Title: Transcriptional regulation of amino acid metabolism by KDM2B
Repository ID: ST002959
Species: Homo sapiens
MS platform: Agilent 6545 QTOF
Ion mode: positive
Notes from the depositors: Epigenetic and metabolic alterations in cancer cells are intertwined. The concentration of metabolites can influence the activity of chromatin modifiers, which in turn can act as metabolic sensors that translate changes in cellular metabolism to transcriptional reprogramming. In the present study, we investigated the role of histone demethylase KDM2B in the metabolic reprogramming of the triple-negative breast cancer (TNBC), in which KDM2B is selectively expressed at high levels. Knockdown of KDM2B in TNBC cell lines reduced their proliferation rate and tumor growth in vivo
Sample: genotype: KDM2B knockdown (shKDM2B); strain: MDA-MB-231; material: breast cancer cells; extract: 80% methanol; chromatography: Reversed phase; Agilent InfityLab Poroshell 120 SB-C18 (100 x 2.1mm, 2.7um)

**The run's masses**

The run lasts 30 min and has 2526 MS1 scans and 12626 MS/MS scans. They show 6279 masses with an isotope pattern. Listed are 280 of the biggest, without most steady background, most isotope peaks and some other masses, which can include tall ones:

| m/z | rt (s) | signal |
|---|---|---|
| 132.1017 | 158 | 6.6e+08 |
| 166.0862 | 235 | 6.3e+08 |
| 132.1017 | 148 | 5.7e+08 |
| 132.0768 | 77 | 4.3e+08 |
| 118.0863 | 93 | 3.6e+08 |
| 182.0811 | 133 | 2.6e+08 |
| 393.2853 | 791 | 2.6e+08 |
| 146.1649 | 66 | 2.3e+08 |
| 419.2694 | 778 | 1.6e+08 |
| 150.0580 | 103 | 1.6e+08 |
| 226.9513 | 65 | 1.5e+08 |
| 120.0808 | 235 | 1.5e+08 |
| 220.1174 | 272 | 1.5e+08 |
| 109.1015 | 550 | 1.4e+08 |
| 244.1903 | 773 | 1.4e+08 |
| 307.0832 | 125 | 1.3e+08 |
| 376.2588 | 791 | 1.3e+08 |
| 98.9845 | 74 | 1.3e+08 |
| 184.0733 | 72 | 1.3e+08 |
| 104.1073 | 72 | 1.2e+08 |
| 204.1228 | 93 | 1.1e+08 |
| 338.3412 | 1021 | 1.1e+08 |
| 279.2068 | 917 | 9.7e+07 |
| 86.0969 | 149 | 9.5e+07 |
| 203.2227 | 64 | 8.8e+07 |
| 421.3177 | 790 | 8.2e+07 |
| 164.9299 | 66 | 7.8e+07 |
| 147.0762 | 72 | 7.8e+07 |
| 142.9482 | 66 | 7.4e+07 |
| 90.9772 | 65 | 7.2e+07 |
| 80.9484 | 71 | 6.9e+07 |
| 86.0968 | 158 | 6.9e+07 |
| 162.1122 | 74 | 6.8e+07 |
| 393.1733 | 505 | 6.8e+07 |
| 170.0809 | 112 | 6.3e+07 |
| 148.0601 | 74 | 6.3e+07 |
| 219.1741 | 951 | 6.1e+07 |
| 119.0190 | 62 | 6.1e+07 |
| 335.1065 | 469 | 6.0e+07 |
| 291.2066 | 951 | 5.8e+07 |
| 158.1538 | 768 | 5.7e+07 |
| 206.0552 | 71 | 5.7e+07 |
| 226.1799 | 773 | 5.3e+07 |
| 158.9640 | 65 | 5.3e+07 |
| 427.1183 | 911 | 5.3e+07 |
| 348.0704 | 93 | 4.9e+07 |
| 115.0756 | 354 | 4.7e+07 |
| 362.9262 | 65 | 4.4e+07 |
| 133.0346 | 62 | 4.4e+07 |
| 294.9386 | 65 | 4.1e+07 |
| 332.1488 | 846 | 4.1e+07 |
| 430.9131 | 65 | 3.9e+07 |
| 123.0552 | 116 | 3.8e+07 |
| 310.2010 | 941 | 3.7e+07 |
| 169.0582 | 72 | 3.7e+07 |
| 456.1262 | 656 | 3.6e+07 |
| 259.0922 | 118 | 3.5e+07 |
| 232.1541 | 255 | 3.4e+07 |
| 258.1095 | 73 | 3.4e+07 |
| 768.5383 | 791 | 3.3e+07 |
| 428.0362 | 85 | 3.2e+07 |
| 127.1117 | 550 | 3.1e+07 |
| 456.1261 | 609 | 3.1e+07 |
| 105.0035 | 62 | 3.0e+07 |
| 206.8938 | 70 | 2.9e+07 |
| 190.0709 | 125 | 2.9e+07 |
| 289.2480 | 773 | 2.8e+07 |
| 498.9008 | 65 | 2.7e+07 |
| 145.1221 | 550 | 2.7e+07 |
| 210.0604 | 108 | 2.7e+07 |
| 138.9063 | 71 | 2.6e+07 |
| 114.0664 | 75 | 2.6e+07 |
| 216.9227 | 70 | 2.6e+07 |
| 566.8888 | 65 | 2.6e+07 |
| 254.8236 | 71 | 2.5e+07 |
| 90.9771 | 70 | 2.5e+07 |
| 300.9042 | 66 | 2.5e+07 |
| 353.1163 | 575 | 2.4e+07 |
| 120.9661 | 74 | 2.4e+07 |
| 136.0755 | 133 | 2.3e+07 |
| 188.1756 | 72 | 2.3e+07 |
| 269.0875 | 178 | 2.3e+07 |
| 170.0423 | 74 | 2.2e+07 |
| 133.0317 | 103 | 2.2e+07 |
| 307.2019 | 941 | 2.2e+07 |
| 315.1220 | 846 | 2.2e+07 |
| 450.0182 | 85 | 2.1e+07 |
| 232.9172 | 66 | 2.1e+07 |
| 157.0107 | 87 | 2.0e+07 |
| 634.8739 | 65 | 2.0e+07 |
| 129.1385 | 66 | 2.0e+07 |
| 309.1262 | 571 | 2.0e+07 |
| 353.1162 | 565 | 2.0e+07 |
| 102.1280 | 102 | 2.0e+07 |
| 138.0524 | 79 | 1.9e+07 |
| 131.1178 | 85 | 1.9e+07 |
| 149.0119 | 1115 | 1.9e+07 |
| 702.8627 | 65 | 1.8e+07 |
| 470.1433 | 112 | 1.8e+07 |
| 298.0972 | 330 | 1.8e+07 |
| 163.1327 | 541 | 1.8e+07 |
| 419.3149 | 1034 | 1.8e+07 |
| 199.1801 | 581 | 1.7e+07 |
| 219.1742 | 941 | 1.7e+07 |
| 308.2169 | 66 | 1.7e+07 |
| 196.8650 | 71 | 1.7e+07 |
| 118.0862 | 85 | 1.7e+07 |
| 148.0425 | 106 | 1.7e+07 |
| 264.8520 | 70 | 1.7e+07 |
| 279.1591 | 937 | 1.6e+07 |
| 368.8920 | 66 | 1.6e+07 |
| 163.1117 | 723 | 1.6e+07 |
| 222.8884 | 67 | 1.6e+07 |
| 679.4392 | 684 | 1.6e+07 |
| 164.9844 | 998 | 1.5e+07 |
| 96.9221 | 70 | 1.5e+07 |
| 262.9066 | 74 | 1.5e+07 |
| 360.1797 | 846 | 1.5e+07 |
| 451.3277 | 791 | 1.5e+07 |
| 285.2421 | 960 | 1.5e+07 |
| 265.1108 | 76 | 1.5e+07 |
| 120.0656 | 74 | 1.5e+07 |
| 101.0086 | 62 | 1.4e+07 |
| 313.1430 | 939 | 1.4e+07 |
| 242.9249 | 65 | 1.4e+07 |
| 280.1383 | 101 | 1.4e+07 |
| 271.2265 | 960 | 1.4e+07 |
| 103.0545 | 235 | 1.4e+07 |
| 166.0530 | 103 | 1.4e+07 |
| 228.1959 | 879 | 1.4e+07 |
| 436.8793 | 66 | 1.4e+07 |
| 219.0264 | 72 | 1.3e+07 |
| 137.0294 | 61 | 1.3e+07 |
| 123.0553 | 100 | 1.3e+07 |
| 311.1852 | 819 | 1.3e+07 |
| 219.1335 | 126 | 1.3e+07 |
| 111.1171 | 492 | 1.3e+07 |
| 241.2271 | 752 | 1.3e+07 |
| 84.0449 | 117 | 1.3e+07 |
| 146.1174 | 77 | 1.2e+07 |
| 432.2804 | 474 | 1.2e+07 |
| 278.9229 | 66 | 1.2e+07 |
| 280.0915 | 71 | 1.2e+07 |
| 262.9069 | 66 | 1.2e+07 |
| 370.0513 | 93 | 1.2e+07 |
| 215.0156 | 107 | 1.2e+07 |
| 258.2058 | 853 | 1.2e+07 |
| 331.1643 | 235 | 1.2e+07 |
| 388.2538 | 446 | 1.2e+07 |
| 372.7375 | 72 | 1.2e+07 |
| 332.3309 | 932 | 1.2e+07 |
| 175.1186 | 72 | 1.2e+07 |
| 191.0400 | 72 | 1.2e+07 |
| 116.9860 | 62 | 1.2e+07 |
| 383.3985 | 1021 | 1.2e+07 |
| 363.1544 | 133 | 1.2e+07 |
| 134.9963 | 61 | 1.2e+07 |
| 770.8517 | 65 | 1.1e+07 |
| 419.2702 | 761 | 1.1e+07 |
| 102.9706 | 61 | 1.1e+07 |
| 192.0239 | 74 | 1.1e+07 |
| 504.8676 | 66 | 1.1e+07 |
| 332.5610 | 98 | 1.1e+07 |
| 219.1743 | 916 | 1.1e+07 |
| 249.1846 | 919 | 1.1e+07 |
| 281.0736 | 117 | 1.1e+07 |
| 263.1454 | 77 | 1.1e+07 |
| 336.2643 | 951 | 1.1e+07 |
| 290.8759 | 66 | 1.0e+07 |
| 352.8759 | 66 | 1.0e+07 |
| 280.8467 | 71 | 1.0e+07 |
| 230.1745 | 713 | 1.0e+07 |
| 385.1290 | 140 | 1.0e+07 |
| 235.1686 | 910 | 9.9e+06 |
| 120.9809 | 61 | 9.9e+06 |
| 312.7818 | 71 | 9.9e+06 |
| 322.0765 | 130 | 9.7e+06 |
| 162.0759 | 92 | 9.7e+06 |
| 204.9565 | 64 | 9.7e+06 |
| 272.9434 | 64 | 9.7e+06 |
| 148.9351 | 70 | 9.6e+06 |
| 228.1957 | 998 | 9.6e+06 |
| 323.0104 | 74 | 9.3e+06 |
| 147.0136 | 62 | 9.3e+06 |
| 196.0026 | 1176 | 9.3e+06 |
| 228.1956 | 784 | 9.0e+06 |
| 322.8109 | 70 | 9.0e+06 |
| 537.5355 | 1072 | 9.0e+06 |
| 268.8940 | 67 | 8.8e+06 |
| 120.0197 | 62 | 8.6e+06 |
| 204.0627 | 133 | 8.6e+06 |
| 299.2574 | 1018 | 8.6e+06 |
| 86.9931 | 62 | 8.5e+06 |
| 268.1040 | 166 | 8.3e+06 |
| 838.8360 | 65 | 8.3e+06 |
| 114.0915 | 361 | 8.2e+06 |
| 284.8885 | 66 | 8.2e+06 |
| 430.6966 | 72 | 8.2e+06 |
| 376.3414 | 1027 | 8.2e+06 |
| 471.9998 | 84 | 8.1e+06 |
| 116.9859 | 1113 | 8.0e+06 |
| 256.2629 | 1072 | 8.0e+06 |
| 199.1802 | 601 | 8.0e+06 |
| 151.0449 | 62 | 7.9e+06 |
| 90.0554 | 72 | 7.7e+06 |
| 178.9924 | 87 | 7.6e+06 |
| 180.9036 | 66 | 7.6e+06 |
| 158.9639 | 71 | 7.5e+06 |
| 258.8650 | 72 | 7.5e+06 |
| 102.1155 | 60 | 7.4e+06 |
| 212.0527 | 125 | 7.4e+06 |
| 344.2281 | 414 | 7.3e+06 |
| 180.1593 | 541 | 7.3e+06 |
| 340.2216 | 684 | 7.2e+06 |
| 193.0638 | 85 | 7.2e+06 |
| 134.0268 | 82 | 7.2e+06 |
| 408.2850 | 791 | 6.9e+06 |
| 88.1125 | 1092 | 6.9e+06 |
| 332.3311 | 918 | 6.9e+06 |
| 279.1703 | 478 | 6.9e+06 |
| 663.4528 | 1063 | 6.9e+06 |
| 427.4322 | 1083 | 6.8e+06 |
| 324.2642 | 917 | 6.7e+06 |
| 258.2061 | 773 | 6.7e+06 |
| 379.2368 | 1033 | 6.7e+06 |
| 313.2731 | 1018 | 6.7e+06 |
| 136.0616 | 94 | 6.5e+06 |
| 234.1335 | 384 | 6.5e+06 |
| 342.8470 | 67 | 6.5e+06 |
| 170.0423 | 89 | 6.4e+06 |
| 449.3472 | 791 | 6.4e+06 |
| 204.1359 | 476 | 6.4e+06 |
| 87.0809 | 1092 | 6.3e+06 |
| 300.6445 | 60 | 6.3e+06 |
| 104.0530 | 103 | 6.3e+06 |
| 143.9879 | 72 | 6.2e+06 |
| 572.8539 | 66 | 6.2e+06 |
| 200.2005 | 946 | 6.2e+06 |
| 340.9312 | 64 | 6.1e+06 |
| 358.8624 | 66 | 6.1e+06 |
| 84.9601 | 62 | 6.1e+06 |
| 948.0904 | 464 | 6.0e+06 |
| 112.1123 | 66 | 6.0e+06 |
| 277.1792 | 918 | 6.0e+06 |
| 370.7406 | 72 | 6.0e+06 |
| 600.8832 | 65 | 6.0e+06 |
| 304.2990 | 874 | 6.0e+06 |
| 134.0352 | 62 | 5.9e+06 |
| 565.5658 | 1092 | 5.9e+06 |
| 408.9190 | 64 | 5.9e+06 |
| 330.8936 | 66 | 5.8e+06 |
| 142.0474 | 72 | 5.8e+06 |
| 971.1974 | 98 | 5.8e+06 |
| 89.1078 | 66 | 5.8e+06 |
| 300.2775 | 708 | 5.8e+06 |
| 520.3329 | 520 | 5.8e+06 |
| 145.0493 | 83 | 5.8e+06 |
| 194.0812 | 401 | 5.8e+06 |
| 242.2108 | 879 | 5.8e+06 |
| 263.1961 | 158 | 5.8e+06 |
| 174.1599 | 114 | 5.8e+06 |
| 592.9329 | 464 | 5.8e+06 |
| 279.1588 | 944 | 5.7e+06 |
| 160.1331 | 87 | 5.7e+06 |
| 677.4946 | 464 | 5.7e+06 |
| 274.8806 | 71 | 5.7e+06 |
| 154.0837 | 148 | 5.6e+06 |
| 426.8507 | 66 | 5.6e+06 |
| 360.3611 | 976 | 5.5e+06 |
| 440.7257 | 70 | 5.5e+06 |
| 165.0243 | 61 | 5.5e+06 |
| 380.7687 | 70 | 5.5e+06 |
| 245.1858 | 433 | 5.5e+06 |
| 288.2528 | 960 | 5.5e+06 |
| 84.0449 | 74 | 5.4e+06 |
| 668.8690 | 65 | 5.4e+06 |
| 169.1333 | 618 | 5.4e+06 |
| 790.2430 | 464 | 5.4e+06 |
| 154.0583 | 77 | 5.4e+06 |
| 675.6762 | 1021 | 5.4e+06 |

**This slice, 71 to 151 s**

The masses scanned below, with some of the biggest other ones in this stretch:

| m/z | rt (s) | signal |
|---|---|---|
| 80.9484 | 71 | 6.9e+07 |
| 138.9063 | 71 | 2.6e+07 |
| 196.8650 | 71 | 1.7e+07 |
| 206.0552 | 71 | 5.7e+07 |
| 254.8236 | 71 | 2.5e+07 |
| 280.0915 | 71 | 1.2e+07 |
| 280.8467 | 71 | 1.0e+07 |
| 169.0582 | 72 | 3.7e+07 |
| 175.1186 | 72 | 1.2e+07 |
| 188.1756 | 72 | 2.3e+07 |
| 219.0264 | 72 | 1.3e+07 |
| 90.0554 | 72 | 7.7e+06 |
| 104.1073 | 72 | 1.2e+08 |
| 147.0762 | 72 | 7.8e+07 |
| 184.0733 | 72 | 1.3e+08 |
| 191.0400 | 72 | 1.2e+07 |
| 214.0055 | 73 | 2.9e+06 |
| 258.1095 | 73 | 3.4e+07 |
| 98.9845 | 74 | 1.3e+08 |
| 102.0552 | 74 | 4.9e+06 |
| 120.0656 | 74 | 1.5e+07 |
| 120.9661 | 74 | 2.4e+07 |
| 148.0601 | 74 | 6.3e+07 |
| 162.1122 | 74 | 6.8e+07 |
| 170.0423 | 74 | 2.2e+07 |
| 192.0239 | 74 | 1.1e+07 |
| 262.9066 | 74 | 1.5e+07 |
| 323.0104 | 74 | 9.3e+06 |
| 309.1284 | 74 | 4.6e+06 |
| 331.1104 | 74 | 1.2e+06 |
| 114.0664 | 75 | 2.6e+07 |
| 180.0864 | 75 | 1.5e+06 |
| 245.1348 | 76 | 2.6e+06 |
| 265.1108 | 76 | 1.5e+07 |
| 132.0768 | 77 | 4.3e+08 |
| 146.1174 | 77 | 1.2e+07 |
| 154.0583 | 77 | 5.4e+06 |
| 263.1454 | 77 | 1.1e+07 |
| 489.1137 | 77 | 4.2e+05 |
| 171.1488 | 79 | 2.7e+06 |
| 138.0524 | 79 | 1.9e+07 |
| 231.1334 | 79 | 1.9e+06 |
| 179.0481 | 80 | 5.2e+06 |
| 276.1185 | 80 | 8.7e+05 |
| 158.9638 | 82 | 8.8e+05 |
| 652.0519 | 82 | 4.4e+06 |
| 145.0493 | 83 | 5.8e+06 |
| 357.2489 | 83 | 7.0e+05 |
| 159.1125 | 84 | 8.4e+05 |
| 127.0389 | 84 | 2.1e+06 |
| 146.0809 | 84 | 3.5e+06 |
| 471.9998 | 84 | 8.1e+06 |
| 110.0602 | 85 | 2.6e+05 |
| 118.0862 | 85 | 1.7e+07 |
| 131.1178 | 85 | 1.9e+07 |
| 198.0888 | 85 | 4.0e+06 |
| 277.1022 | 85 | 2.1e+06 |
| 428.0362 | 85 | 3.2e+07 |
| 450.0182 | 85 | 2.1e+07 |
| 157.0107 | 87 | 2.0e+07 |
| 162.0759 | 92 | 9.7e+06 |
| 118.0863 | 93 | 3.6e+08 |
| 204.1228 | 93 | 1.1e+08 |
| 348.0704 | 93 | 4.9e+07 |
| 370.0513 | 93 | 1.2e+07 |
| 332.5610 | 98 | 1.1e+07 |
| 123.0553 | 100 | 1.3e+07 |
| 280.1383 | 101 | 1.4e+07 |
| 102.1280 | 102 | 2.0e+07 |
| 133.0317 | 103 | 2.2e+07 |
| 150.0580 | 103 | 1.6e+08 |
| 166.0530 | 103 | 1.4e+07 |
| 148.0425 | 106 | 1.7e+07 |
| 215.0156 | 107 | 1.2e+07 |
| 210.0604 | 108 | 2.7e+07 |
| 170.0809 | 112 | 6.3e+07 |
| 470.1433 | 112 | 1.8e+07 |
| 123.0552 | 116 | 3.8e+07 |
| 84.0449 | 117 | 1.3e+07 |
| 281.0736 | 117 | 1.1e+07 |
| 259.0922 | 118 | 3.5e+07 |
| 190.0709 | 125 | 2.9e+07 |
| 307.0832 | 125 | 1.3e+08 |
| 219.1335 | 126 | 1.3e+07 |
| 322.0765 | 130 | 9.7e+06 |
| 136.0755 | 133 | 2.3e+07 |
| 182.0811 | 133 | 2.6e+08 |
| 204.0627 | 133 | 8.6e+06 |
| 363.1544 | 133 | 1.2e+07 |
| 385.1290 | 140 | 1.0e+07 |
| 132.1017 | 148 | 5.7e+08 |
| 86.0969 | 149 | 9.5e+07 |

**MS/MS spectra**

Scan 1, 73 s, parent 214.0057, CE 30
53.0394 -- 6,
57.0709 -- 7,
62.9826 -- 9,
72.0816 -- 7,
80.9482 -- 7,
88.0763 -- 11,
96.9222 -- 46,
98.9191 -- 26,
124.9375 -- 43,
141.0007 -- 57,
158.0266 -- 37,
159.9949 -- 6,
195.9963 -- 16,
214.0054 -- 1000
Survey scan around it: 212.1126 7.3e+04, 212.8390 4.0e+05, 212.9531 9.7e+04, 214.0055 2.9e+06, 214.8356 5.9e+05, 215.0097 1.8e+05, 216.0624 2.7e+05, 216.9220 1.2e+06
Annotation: Neutral losses: H2O to 195.9963.

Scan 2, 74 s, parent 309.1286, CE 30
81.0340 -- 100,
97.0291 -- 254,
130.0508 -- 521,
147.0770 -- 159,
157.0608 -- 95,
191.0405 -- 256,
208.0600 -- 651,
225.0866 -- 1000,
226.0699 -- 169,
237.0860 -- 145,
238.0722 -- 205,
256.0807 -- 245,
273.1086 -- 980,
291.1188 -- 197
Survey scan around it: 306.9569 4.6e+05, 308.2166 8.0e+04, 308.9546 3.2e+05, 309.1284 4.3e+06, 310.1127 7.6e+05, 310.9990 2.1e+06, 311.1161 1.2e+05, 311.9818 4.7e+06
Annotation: C11H21N2O8+; most likely C11H20N2O8 as [M+H]+. No structure assigned. (p = 0.99). Class: Carboxylic acids and derivatives.
Peak formulas, by exact mass: 81.0340 C5H5O+; 97.0291 C5H5O2+; 130.0508 C5H8NO3+ (loss of C6H13NO5); 147.0770 C5H11N2O3+ (loss of C6H10O5); 157.0608 C6H9N2O3+ (loss of C5H12O5); 238.0722 C11H12NO5+; 273.1086 C11H17N2O6+ (loss of 2 H2O); 291.1188 C11H19N2O7+ (loss of H2O)
Possible structures for C11H20N2O8 [M+H]+ (probability): 45% NC(=O)CCC(NCC(=O)C(O)C(O)C(O)CO)C(=O)O; 3% NC(=O)CCC(NC(C=O)C(O)C(O)C(O)CO)C(=O)O (in silico); 52% not listed

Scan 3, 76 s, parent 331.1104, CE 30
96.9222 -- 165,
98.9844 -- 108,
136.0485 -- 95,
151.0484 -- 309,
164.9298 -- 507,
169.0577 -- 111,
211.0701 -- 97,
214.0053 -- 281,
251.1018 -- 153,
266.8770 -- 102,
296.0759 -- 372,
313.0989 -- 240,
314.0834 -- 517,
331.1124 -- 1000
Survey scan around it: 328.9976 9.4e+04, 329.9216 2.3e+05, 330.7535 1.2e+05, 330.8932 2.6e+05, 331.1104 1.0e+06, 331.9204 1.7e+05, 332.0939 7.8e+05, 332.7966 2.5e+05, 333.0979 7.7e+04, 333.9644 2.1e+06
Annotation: Elutes with scan 2, and together they fit one molecule, C11H20N2O8, as [M+H]+ there and [M+Na]+ here. That would make the ion C11H20N2NaO8+.

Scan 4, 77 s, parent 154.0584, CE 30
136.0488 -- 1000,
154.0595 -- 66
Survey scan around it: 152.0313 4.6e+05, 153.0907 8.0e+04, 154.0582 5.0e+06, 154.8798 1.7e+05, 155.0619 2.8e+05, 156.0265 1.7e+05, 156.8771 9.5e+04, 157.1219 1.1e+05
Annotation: Likely Creatine, CN(CC(=O)O)C(=N)N (C4H9N3O2, [M+Na]+). (p = 0.78). Class: Carboxylic acids and derivatives.
Peak formulas, by exact mass: 136.0488 C4H7N3NaO+ (loss of H2O); 154.0595 precursor
Possible structures for C4H9N3O2 [M+Na]+ (probability): 78% Creatine, CN(CC(=O)O)C(=N)N; 5% 2-carbamimidamidopropanoic acid, CC(NC(=N)N)C(=O)O; 17% not listed

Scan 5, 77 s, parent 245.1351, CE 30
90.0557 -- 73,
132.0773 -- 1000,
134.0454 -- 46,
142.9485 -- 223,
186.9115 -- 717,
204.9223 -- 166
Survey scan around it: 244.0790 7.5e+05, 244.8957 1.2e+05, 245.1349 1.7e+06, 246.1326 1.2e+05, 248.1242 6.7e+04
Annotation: The ion is C8H17N6O3+. Another ion of the same compound would help confirm this.

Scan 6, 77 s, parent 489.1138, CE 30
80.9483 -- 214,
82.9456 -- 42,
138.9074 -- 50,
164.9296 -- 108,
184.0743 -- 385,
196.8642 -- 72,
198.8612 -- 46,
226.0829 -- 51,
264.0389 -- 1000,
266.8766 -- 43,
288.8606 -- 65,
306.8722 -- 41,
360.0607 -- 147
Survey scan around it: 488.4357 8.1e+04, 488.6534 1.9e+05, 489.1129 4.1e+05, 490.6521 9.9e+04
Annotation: Ion formula probably C14H27N4O11P2+. The call may need more than this one scan. (p = 0.64).
Peak formulas, by exact mass: 184.0743 C5H15NO4P+; 226.0829 C9H12N3O4+; 264.0389 C7H11N3O6P+; 360.0607 C12H15N3O8P+

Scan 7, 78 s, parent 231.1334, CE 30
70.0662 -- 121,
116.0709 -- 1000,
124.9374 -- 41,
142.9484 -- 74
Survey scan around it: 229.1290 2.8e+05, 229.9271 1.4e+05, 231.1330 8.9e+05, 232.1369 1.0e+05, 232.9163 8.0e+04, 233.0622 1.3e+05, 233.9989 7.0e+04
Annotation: Likely Proline, O=C(O)C1CCCN1 (C5H9NO2, [2M+H]+). (p = 0.86). Class: Carboxylic acids and derivatives. Another ion of the same compound would help confirm this.
Peak formulas, by exact mass: 70.0662 C4H8N+ pyrrolinium (proline/pyrrolidine immonium); 116.0709 C5H10NO2+ (loss of C5H9NO2)

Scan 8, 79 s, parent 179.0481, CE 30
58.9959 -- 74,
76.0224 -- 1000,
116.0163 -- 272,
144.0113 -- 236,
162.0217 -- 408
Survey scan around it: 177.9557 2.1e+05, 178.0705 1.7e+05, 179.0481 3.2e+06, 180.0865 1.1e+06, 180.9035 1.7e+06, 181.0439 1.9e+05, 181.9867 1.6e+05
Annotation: C5H10N2O3S, seen as [M+H]+. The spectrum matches Cys-gly, OC(=NCC(=O)O)C(N)CS (MSI level 2). Class: Organic acids and derivatives / Carboxylic acids and derivatives.
Peak formulas, by exact mass: 58.9959 C2H3S+ (loss of C3H8N2O3); 76.0224 C2H6NS+ (loss of C3H5NO3); 116.0163 C4H6NOS+ (loss of CH5NO2); 144.0113 C5H6NO2S+ (loss of H2O + NH3); 162.0217 C5H8NO3S+ (loss of NH3)

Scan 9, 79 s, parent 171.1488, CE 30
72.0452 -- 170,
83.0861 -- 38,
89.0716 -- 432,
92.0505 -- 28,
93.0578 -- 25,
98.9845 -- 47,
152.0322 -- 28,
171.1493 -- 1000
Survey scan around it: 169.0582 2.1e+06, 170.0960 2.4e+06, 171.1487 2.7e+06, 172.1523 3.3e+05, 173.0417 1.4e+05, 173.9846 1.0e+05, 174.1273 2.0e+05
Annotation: Tentatively 3-Cyclohexyl-1,1-dimethylurea, CN(C)C(=O)NC1CCCCC1 (C9H18N2O, [M+H]+). (p = 0.64).
Peak formulas, by exact mass: 72.0452 C3H6NO+ (loss of C6H13N); 83.0861 C6H11+ (loss of C3H8N2O); 89.0716 C3H9N2O+ (loss of C6H10); 92.0505 C6H6N+; 171.1493 precursor
Possible structures for C9H18N2O [M+H]+ (probability): 64% 3-Cyclohexyl-1,1-dimethylurea, CN(C)C(=O)NC1CCCCC1; 36% not listed

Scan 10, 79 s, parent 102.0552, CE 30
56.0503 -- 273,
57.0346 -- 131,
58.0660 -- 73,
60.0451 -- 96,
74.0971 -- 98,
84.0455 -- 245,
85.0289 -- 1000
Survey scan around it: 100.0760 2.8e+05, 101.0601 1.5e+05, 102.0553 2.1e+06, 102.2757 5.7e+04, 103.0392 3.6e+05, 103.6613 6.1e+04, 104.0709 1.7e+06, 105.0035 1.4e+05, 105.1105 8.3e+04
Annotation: The ion is C4H8NO2+. Possibly formed in the source. (p = 1.00).
Peak formulas, by exact mass: 56.0503 C3H6N+ (loss of CH2O2); 57.0346 C3H5O+ (loss of CH3NO); 58.0660 C3H8N+ (loss of CO2); 60.0451 C2H6NO+ (loss of C2H2O); 84.0455 C4H6NO+ (loss of H2O); 85.0289 C4H5O2+ (loss of NH3)

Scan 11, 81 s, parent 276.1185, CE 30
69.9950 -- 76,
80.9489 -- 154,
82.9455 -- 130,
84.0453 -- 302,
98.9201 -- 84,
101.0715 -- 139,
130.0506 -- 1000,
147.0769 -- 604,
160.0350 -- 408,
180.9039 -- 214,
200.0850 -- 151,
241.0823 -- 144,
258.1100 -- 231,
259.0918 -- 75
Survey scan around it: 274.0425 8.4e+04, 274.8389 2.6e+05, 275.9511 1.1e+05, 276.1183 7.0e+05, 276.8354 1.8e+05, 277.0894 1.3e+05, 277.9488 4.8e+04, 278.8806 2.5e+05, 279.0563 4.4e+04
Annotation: The ion is C10H18N3O6+. (p = 1.00). Class: Carboxylic acids and derivatives.
Peak formulas, by exact mass: 84.0453 C4H6NO+ (loss of C6H12N2O5); 101.0715 C4H9N2O+ (loss of C6H9NO5); 130.0506 C5H8NO3+ (loss of C5H10N2O3); 147.0769 C5H11N2O3+ (loss of C5H7NO3); 160.0350 C4H6N3O4+ (loss of C6H12O2); 241.0823 C10H13N2O5+ (loss of H2O + NH3); 258.1100 C10H16N3O5+ (loss of H2O)

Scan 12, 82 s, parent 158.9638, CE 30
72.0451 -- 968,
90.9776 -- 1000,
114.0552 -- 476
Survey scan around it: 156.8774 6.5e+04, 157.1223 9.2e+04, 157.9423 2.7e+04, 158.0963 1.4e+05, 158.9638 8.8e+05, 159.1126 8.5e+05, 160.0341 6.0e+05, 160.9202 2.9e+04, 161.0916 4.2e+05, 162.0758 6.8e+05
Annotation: Unassigned.

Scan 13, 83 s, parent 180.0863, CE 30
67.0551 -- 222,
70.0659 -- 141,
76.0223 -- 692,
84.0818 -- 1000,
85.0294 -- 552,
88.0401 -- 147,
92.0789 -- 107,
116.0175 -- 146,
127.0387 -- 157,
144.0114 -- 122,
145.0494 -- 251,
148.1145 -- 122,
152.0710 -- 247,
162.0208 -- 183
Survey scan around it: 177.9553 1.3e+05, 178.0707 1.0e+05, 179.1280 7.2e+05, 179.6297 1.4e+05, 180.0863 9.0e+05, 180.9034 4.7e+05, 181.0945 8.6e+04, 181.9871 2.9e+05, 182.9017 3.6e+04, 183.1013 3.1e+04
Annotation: The ion is C6H14NO5+. (p = 0.94).
Peak formulas, by exact mass: 67.0551 C5H7+; 70.0659 C4H8N+ (loss of C2H6O5); 84.0818 C5H10N+ (loss of CH4O5); 85.0294 C4H5O2+; 88.0401 C3H6NO2+ (loss of C3H8O3); 127.0387 C6H7O3+ (loss of 2 H2O + NH3); 145.0494 C6H9O4+ (loss of H2O + NH3)

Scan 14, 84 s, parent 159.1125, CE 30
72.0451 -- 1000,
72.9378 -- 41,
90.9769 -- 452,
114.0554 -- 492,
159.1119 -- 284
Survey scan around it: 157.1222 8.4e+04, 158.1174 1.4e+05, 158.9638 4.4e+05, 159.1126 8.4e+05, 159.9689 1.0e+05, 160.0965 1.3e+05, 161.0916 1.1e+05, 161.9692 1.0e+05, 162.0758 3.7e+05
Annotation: Tentatively N,N-dimethylmorpholine-4-carboxamide, CN(C)C(=O)N1CCOCC1 (C7H14N2O2, [M+H]+). (p = 0.51).
Peak formulas, by exact mass: 72.0451 C3H6NO+ (loss of C4H9NO); 114.0554 C5H8NO2+ (loss of C2H7N); 159.1119 precursor
Possible structures for C7H14N2O2 [M+H]+ (probability): 51% N,N-dimethylmorpholine-4-carboxamide, CN(C)C(=O)N1CCOCC1; 49% not listed

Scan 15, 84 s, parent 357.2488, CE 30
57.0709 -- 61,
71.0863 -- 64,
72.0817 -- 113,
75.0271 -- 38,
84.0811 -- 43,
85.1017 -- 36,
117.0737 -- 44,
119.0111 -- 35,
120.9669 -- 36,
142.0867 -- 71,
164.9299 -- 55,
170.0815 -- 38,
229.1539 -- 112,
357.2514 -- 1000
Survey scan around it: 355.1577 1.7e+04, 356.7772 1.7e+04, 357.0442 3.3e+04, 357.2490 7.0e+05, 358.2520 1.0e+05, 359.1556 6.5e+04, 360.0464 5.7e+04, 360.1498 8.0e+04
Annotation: C17H33N4O4+; most likely C17H32N4O4 as [M+H]+. No structure assigned. The call may need more than this one scan. (p = 0.70).
Peak formulas, by exact mass: 57.0709 C4H9+; 71.0863 C5H11+; 72.0817 C4H10N+; 84.0811 C5H10N+; 85.1017 C6H13+; 142.0867 C7H12NO2+; 170.0815 C8H12NO3+ (loss of C9H21N3O); 357.2514 precursor

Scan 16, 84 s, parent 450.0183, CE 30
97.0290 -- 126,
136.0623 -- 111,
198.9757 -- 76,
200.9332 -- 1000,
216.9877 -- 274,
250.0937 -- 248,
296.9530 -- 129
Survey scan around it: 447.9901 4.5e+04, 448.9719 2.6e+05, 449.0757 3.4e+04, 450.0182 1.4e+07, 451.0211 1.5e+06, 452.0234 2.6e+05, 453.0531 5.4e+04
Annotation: [M+Na]+, C10H15N5O10P2, Nc1ncnc2c1ncn2C1OC(COP(=O)(O)OP(=O)(O)O)C(O)C1O, Adenosine 5'-diphosphate [level 2]. Compound class: Nucleosides, nucleotides, and analogues / Purine nucleotides.
Peak formulas, by exact mass: 97.0290 C5H5O2+; 136.0623 C5H6N5+ protonated adenine; 198.9757 C2H4N2O7P+; 216.9877 C5H7NaO6P+

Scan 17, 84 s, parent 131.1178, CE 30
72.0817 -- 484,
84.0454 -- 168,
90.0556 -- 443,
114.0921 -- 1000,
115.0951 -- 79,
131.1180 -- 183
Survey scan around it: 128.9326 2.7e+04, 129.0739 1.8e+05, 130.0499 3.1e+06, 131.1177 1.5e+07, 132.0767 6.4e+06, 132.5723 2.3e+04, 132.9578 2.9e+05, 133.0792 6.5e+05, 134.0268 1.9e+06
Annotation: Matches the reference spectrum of N-acetylputrescine. Formula C6H14N2O, ion [M+H]+, structure CC(=O)NCCCCN. Belongs to Organic acids and derivatives / Carboximidic acids and derivatives.
Peak formulas, by exact mass: 72.0817 C4H10N+ (piece *CCCCN); 114.0921 C6H12NO+ (loss of NH3); 131.1180 precursor

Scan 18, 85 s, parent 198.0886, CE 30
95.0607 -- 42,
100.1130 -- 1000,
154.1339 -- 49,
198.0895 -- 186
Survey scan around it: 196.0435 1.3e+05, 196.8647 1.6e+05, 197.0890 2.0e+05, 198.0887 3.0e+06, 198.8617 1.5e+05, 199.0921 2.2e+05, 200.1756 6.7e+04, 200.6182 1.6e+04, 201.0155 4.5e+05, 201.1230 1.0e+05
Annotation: The ion is C8H17KNO2+. Another ion of the same compound would help confirm this. (p = 0.98).
Peak formulas, by exact mass: 100.1130 C6H14N+ (loss of C2H3KO2); 198.0895 precursor

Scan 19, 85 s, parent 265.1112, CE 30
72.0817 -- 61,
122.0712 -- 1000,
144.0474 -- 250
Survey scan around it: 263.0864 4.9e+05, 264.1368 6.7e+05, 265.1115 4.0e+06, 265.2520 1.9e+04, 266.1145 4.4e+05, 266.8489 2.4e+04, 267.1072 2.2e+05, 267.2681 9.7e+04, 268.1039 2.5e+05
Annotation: The ion is C12H17N4OS+. (p = 1.00). Class: Diazines.
Peak formulas, by exact mass: 72.0817 C4H10N+ (loss of C8H7N3OS); 122.0712 C6H8N3+ (loss of C6H9NOS)

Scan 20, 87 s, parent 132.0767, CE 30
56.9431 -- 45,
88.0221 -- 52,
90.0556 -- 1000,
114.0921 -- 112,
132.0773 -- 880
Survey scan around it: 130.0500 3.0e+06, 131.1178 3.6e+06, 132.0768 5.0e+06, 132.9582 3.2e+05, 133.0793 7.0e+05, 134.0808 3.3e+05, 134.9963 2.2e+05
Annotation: Elutes with scan 4, and together they fit one molecule, C4H9N3O2, as [M+Na]+ there and [M+H]+ here. Likely Creatine, CN(CC(=O)O)C(=N)N (C4H9N3O2, [M+H]+). (p = 0.78). Class: Carboxylic acids and derivatives.
Peak formulas, by exact mass: 90.0556 C3H8NO2+ (loss of CH2N2); 132.0773 precursor
Possible structures for C4H9N3O2 [M+H]+ (probability): 78% Creatine, CN(CC(=O)O)C(=N)N; 22% not listed

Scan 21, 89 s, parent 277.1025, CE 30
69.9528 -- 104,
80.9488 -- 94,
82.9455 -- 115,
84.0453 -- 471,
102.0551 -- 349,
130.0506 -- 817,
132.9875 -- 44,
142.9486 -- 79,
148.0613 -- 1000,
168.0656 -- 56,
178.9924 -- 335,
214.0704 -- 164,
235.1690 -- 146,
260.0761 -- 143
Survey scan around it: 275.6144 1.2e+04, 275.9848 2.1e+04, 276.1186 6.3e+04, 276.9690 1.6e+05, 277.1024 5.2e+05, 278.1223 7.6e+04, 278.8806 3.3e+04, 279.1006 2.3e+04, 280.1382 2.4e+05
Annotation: C10H17N2O7+; most likely C10H16N2O7 as [M+H]+. No structure assigned. (p = 0.99). Class: Carboxylic acids and derivatives.
Peak formulas, by exact mass: 84.0453 C4H6NO+ (loss of C6H11NO6); 102.0551 C4H8NO2+ (loss of C6H9NO5); 130.0506 C5H8NO3+ (loss of C5H9NO4); 148.0613 C5H10NO4+ (loss of C5H7NO3); 168.0656 C8H10NO3+ (loss of C2H7NO4)
Possible structures for C10H16N2O7 [M+H]+ (probability): 22% .gamma.-Glutamyl-L-glutamic Acid, NC(CCC(=O)NC(CCC(=O)O)C(=O)O)C(=O)O; 78% not listed

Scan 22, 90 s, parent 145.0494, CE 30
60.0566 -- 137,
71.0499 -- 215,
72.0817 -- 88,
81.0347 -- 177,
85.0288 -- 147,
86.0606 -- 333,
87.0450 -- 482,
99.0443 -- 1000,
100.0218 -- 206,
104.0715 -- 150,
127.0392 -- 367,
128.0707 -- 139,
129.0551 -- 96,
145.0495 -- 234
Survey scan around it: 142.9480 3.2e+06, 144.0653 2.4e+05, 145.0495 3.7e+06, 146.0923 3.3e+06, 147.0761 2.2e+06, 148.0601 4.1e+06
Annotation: The ion is C6H9O4+. Possibly formed in the source. (p = 1.00).
Peak formulas, by exact mass: 71.0499 C4H7O+ (loss of C2H2O3); 81.0347 C5H5O+ (loss of CH2O2 + H2O); 85.0288 C4H5O2+ (loss of C2H4O2); 87.0450 C4H7O2+ (loss of C2H2O2); 99.0443 C5H7O2+ (loss of CH2O2); 127.0392 C6H7O3+ (loss of H2O); 145.0495 precursor

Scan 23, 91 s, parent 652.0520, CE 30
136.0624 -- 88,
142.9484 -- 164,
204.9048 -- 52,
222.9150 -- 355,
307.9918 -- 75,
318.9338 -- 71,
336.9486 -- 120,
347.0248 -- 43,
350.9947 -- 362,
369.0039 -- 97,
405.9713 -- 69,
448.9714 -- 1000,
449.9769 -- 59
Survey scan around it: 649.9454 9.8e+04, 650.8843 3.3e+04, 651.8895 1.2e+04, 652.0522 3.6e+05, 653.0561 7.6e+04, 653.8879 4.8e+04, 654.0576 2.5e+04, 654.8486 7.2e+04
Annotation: Reads as inorganic or metal-containing ion. (p = 0.80)

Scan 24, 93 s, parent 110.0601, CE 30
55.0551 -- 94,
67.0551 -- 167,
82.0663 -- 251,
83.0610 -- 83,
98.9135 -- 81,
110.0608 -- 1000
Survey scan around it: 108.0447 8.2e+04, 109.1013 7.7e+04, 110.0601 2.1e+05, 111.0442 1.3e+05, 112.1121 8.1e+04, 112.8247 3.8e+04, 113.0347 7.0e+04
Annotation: The ion is C6H8NO+. A better scan would help confirm this. (p = 0.95).
Peak formulas, by exact mass: 55.0551 C4H7+ (loss of C2HNO); 67.0551 C5H7+ (loss of HNCO); 82.0663 C5H8N+ (loss of CO); 110.0608 precursor

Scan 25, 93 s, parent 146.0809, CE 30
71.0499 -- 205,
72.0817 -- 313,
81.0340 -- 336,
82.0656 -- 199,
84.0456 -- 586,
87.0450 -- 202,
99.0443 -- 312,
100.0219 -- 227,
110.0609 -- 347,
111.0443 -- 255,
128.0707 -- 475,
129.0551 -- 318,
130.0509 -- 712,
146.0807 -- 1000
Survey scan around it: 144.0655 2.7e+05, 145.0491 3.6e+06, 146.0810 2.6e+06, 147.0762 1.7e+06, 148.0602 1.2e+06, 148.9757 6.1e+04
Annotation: The ion is C6H12NO3+. (p = 0.95).
Peak formulas, by exact mass: 71.0499 C4H7O+ (loss of C2H5NO2); 72.0817 C4H10N+ (loss of C2H2O3); 81.0340 C5H5O+; 82.0656 C5H8N+ (loss of CH2O2 + H2O); 84.0456 C4H6NO+ (loss of C2H6O2); 87.0450 C4H7O2+ (loss of C2H5NO); 99.0443 C5H7O2+ (loss of CH5NO); 110.0609 C6H8NO+ (loss of 2 H2O); 111.0443 C6H7O2+ (loss of H2O + NH3); 128.0707 C6H10NO2+ (loss of H2O); 129.0551 C6H9O3+ (loss of NH3); 130.0509 C5H8NO3+ (loss of CH4); 146.0807 precursor

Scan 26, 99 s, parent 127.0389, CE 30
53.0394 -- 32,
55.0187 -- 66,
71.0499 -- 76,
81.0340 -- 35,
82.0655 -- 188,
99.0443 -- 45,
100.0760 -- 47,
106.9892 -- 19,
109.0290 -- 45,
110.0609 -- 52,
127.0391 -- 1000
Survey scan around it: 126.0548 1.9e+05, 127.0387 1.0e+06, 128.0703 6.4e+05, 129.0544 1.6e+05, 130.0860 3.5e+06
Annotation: Comes out with scan 22, which has this ion among its fragments, so it may be a piece broken off in the ion source. Going by this scan only: The ion is C6H7O3+.

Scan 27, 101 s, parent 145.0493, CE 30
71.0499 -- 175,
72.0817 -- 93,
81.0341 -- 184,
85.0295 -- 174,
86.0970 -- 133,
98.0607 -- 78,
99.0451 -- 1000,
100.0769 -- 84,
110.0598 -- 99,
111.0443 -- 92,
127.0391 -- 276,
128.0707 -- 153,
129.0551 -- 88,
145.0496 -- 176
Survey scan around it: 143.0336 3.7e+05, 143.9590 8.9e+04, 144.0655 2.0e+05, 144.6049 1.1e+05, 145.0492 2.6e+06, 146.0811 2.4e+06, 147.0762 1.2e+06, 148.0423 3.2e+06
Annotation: Neutral losses: H2O to 127.0391, CH2O2 to 99.0451, CH2O2 + H2O to 81.0341, C2H2O3 to 71.0499. Low-mass fragments fit 129.0551 C6H9O3+, 127.0391 C6H7O3+, 111.0443 C6H7O2+, 81.0341 C5H5O+, 71.0499 C4H7O+.

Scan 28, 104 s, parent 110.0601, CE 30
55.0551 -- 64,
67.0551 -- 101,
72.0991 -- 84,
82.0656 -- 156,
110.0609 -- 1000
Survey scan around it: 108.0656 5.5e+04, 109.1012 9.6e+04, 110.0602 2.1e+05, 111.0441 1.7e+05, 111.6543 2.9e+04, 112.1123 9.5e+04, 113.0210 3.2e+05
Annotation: Elutes with scan 25, which has this ion among its fragments, so it may be a piece formed before the scan. From this scan alone: The ion is C6H8NO+. (p = 0.91).
Peak formulas, by exact mass: 55.0551 C4H7+ (loss of C2HNO); 67.0551 C5H7+ (loss of HNCO); 82.0656 C5H8N+ (loss of CO); 110.0609 precursor

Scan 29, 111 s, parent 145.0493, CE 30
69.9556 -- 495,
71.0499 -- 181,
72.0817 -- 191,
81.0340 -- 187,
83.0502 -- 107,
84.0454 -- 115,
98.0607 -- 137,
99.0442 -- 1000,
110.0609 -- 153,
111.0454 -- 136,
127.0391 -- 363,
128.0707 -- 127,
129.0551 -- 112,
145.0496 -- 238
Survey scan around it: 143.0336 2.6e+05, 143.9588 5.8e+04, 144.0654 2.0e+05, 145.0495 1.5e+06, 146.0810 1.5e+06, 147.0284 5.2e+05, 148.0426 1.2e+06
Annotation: The ion is C6H9O4+. Possibly formed in the source. (p = 1.00).
Peak formulas, by exact mass: 71.0499 C4H7O+ (loss of C2H2O3); 81.0340 C5H5O+ (loss of CH2O2 + H2O); 83.0502 C5H7O+ (loss of CH2O3); 99.0442 C5H7O2+ (loss of CH2O2); 127.0391 C6H7O3+ (loss of H2O); 145.0496 precursor

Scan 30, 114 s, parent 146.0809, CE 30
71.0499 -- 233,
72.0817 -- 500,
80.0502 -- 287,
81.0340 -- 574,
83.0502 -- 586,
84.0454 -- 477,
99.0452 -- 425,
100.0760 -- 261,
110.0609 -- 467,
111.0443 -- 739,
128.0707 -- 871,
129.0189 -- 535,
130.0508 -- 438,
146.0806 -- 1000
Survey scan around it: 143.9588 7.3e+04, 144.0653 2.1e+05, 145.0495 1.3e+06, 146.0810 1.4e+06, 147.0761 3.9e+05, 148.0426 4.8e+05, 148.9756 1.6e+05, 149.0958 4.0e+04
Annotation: The ion is C6H12NO3+. (p = 0.95).
Peak formulas, by exact mass: 71.0499 C4H7O+ (loss of C2H5NO2); 72.0817 C4H10N+ (loss of C2H2O3); 80.0502 C5H6N+; 81.0340 C5H5O+; 83.0502 C5H7O+ (loss of CH5NO2); 84.0454 C4H6NO+ (loss of C2H6O2); 99.0452 C5H7O2+ (loss of CH5NO); 100.0760 C5H10NO+ (loss of CH2O2); 110.0609 C6H8NO+ (loss of 2 H2O); 111.0443 C6H7O2+ (loss of H2O + NH3); 128.0707 C6H10NO2+ (loss of H2O); 130.0508 C5H8NO3+ (loss of CH4); 146.0806 precursor

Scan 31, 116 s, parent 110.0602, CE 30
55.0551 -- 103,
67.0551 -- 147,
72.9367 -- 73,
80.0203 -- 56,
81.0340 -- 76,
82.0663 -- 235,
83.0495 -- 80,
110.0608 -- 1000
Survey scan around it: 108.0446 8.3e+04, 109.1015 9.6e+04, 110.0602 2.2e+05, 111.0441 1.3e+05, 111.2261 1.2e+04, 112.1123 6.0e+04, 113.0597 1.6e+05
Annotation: This mass peaks at the same time as that of scan 25, whose fragments include this mass, so it may be a piece broken off in the ion source. From this scan alone: The ion is C6H8NO+. (p = 0.97).
Peak formulas, by exact mass: 55.0551 C4H7+ (loss of C2HNO); 67.0551 C5H7+ (loss of HNCO); 81.0340 C5H5O+ (loss of CH3N); 82.0663 C5H8N+ (loss of CO); 83.0495 C5H7O+ (loss of HCN); 110.0608 precursor

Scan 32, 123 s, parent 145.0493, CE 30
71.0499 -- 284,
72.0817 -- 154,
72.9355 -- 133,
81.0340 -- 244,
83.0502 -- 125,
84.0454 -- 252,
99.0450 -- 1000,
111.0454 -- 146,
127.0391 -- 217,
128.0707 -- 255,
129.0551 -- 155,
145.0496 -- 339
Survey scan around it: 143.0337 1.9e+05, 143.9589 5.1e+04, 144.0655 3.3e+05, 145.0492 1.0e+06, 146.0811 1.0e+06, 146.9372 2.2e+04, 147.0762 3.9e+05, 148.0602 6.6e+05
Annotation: The ion is C6H9O4+. Possibly formed in the source. (p = 1.00).
Peak formulas, by exact mass: 71.0499 C4H7O+ (loss of C2H2O3); 81.0340 C5H5O+ (loss of CH2O2 + H2O); 83.0502 C5H7O+ (loss of CH2O3); 99.0450 C5H7O2+ (loss of CH2O2); 127.0391 C6H7O3+ (loss of H2O); 145.0496 precursor

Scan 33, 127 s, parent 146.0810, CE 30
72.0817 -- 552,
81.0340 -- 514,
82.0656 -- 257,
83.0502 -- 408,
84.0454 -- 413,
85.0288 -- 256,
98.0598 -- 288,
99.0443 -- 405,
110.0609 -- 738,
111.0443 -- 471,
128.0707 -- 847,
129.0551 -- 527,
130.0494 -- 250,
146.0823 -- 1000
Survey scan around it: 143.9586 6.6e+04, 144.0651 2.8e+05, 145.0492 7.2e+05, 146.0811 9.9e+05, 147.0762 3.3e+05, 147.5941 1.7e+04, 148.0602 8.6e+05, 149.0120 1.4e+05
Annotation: The ion is C6H12NO3+. (p = 0.95).
Peak formulas, by exact mass: 72.0817 C4H10N+ (loss of C2H2O3); 81.0340 C5H5O+; 82.0656 C5H8N+ (loss of CH2O2 + H2O); 83.0502 C5H7O+ (loss of CH5NO2); 84.0454 C4H6NO+ (loss of C2H6O2); 85.0288 C4H5O2+ (loss of C2H7NO); 98.0598 C5H8NO+ (loss of CH4O2); 99.0443 C5H7O2+ (loss of CH5NO); 110.0609 C6H8NO+ (loss of 2 H2O); 111.0443 C6H7O2+ (loss of H2O + NH3); 128.0707 C6H10NO2+ (loss of H2O); 129.0551 C6H9O3+ (loss of NH3); 130.0494 C5H8NO3+ (loss of CH4); 146.0823 precursor

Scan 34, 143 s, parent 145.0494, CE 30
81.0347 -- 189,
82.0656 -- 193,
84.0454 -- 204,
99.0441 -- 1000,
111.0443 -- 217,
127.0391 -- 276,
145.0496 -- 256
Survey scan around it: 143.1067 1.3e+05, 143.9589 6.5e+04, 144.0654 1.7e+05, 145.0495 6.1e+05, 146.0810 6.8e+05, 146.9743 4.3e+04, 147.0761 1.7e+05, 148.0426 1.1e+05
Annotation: The ion is C6H9O4+. Possibly formed in the source. (p = 1.00).
Peak formulas, by exact mass: 81.0347 C5H5O+ (loss of CH2O2 + H2O); 99.0441 C5H7O2+ (loss of CH2O2); 127.0391 C6H7O3+ (loss of H2O); 145.0496 precursor

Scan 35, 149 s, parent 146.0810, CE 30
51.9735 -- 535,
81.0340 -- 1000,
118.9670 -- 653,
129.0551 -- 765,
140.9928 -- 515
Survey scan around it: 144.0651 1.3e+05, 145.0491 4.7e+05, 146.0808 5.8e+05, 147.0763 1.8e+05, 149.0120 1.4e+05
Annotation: The ion is C6H12NO3+. (p = 0.98).
Peak formulas, by exact mass: 81.0340 C5H5O+; 129.0551 C6H9O3+ (loss of NH3)

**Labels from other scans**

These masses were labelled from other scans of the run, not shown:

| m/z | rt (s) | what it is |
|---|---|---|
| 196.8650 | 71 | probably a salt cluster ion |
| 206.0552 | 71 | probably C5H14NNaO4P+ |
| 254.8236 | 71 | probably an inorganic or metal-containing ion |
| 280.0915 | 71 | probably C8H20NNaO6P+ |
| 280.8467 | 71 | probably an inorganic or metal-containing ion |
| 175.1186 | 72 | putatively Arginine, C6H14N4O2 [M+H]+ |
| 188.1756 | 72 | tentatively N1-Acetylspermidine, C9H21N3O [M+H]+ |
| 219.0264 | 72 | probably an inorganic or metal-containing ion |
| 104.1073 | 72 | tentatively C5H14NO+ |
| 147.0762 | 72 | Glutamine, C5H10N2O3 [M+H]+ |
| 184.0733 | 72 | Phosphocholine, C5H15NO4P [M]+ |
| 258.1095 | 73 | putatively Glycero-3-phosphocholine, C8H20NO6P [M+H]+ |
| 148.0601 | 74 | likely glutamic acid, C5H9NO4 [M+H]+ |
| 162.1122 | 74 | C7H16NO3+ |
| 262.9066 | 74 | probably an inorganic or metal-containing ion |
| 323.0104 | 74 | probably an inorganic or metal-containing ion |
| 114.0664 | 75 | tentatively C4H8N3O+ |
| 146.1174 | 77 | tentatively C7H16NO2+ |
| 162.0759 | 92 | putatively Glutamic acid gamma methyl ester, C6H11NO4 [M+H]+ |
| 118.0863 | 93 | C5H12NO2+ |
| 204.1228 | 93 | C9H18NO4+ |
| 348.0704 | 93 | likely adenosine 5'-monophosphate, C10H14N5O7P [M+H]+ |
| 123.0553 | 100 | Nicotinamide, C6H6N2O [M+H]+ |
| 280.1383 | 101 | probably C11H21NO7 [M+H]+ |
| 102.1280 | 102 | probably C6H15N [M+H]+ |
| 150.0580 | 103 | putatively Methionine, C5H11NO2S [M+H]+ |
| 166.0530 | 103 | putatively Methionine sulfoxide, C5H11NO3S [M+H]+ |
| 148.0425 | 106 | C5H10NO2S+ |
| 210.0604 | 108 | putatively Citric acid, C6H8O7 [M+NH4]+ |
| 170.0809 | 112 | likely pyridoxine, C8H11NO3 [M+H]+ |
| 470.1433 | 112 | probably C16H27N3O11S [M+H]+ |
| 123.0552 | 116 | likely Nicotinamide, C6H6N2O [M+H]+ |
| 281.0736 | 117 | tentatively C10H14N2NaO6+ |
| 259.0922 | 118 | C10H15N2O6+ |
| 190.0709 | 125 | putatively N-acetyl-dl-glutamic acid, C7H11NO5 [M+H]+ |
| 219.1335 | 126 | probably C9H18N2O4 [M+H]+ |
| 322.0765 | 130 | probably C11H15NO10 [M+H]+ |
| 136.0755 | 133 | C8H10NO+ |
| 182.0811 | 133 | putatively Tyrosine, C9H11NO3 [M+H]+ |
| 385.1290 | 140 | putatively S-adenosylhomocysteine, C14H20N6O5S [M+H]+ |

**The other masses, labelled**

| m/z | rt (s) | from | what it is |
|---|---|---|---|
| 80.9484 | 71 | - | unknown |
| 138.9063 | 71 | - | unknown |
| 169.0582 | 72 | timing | probably [M+Na]+ of the molecule that gives 147.0762 (Glutamine) |
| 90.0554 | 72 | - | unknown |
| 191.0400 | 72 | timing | probably [M+2Na-H]+ of the molecule that gives 147.0762 (Glutamine) |
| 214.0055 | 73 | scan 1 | unknown |
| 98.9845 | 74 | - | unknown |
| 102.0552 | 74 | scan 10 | C4H8NO2+ |
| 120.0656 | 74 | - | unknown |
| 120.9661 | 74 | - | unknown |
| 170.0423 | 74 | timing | probably [M+Na]+ of the molecule that gives 148.0601 (likely glutamic acid) |
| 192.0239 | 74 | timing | probably [M+2Na-H]+ of the molecule that gives 148.0601 (likely glutamic acid) |
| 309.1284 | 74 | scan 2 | probably C11H20N2O8 [M+H]+ |
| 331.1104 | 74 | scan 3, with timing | probably [M+Na]+ of the molecule that gives 309.1284 (C11H20N2O8) |
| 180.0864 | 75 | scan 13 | C6H14NO5+ |
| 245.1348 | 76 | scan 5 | probably C8H17N6O3+ |
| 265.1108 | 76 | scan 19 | C12H17N4OS+ |
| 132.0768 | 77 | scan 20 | likely Creatine, C4H9N3O2 [M+H]+ |
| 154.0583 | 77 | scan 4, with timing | probably [M+Na]+ of the molecule that gives 132.0768 (likely Creatine) |
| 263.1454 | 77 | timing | probably [2M+H]+ of the molecule that gives 132.0768 (likely Creatine) |
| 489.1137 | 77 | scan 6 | tentatively C14H27N4O11P2+ |
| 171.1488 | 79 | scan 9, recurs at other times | tentatively 3-Cyclohexyl-1,1-dimethylurea, C9H18N2O [M+H]+ (perhaps background, or a peak's tail) |
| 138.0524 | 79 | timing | probably [M+Na]+ of the molecule that gives 231.1334 (likely Proline) |
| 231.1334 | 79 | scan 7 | likely Proline, C5H9NO2 [2M+H]+ |
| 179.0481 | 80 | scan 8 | putatively Cys-gly, C5H10N2O3S [M+H]+ |
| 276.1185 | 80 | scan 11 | C10H18N3O6+ |
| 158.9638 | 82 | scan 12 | unknown |
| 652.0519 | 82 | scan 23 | probably an inorganic or metal-containing ion |
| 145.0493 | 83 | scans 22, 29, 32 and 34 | C6H9O4+ |
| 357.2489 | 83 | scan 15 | probably C17H32N4O4 [M+H]+ |
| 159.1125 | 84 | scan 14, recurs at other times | tentatively N,N-dimethylmorpholine-4-carboxamide, C7H14N2O2 [M+H]+ (perhaps background, or a peak's tail) |
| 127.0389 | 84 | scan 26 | probably C6H7O3+ |
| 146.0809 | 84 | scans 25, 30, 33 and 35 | C6H12NO3+ |
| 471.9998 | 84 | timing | probably [M+2Na-H]+ of the molecule that gives 450.0182 (putatively Adenosine 5'-diphosphate) |
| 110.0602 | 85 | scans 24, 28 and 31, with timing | C6H8NO+, probably an in-source fragment of the molecule that gives 146.0809 (C6H12NO3+) |
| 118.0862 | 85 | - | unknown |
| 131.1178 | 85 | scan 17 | putatively N-acetylputrescine, C6H14N2O [M+H]+ |
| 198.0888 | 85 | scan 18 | probably C8H17KNO2+ |
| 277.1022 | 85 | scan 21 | probably C10H16N2O7 [M+H]+ |
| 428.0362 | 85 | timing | probably [M+H]+ of the molecule that gives 450.0182 (putatively Adenosine 5'-diphosphate) |
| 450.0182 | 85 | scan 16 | putatively Adenosine 5'-diphosphate, C10H15N5O10P2 [M+Na]+ |
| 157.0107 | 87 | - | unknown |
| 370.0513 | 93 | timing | probably [M+Na]+ of the molecule that gives 348.0704 (likely adenosine 5'-monophosphate) |
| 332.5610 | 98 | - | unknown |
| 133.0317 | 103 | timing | probably [M+H-NH3]+ of the molecule that gives 150.0580 (putatively Methionine) |
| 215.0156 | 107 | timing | probably [M+Na]+ of the molecule that gives 210.0604 (putatively Citric acid) |
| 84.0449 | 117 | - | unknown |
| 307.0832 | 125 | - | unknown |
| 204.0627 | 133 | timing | probably [M+Na]+ of the molecule that gives 182.0811 (putatively Tyrosine) |
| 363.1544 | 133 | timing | probably [2M+H]+ of the molecule that gives 182.0811 (putatively Tyrosine) |
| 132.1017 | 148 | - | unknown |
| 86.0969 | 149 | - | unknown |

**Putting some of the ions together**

- At 72 s, 3 masses probably come from one molecule, Glutamine (C5H10N2O3): 147.0762 [M+H]+, 169.0582 [M+Na]+ and 191.0400 [M+2Na-H]+.
- At 74 s, 3 masses probably come from one molecule, likely glutamic acid (C5H9NO4): 148.0601 [M+H]+, 170.0423 [M+Na]+ and 192.0239 [M+2Na-H]+.
- At 74 s, 2 masses probably come from one molecule, C11H20N2O8: 309.1284 [M+H]+ and 331.1104 [M+Na]+.
- At 77 s, 3 masses probably come from one molecule, likely Creatine (C4H9N3O2): 132.0768 [M+H]+, 154.0583 [M+Na]+ and 263.1454 [2M+H]+.
- At 79 s, 2 masses probably come from one molecule, likely Proline (C5H9NO2): 231.1334 [2M+H]+ and 138.0524 [M+Na]+.
- At 85 s, 3 masses probably come from one molecule, putatively Adenosine 5'-diphosphate (C10H15N5O10P2): 450.0182 [M+Na]+, 428.0362 [M+H]+ and 471.9998 [M+2Na-H]+.
- At 93 s, 2 masses probably come from one molecule, likely adenosine 5'-monophosphate (C10H14N5O7P): 348.0704 [M+H]+ and 370.0513 [M+Na]+.
- At 103 s, 2 masses probably come from one molecule, putatively Methionine (C5H11NO2S): 150.0580 [M+H]+ and 133.0317 [M+H-NH3]+.
- At 108 s, 2 masses probably come from one molecule, putatively Citric acid (C6H8O7): 210.0604 [M+NH4]+ and 215.0156 [M+Na]+.
- At 133 s, 3 masses probably come from one molecule, putatively Tyrosine (C9H11NO3): 182.0811 [M+H]+, 204.0627 [M+Na]+ and 363.1544 [2M+H]+.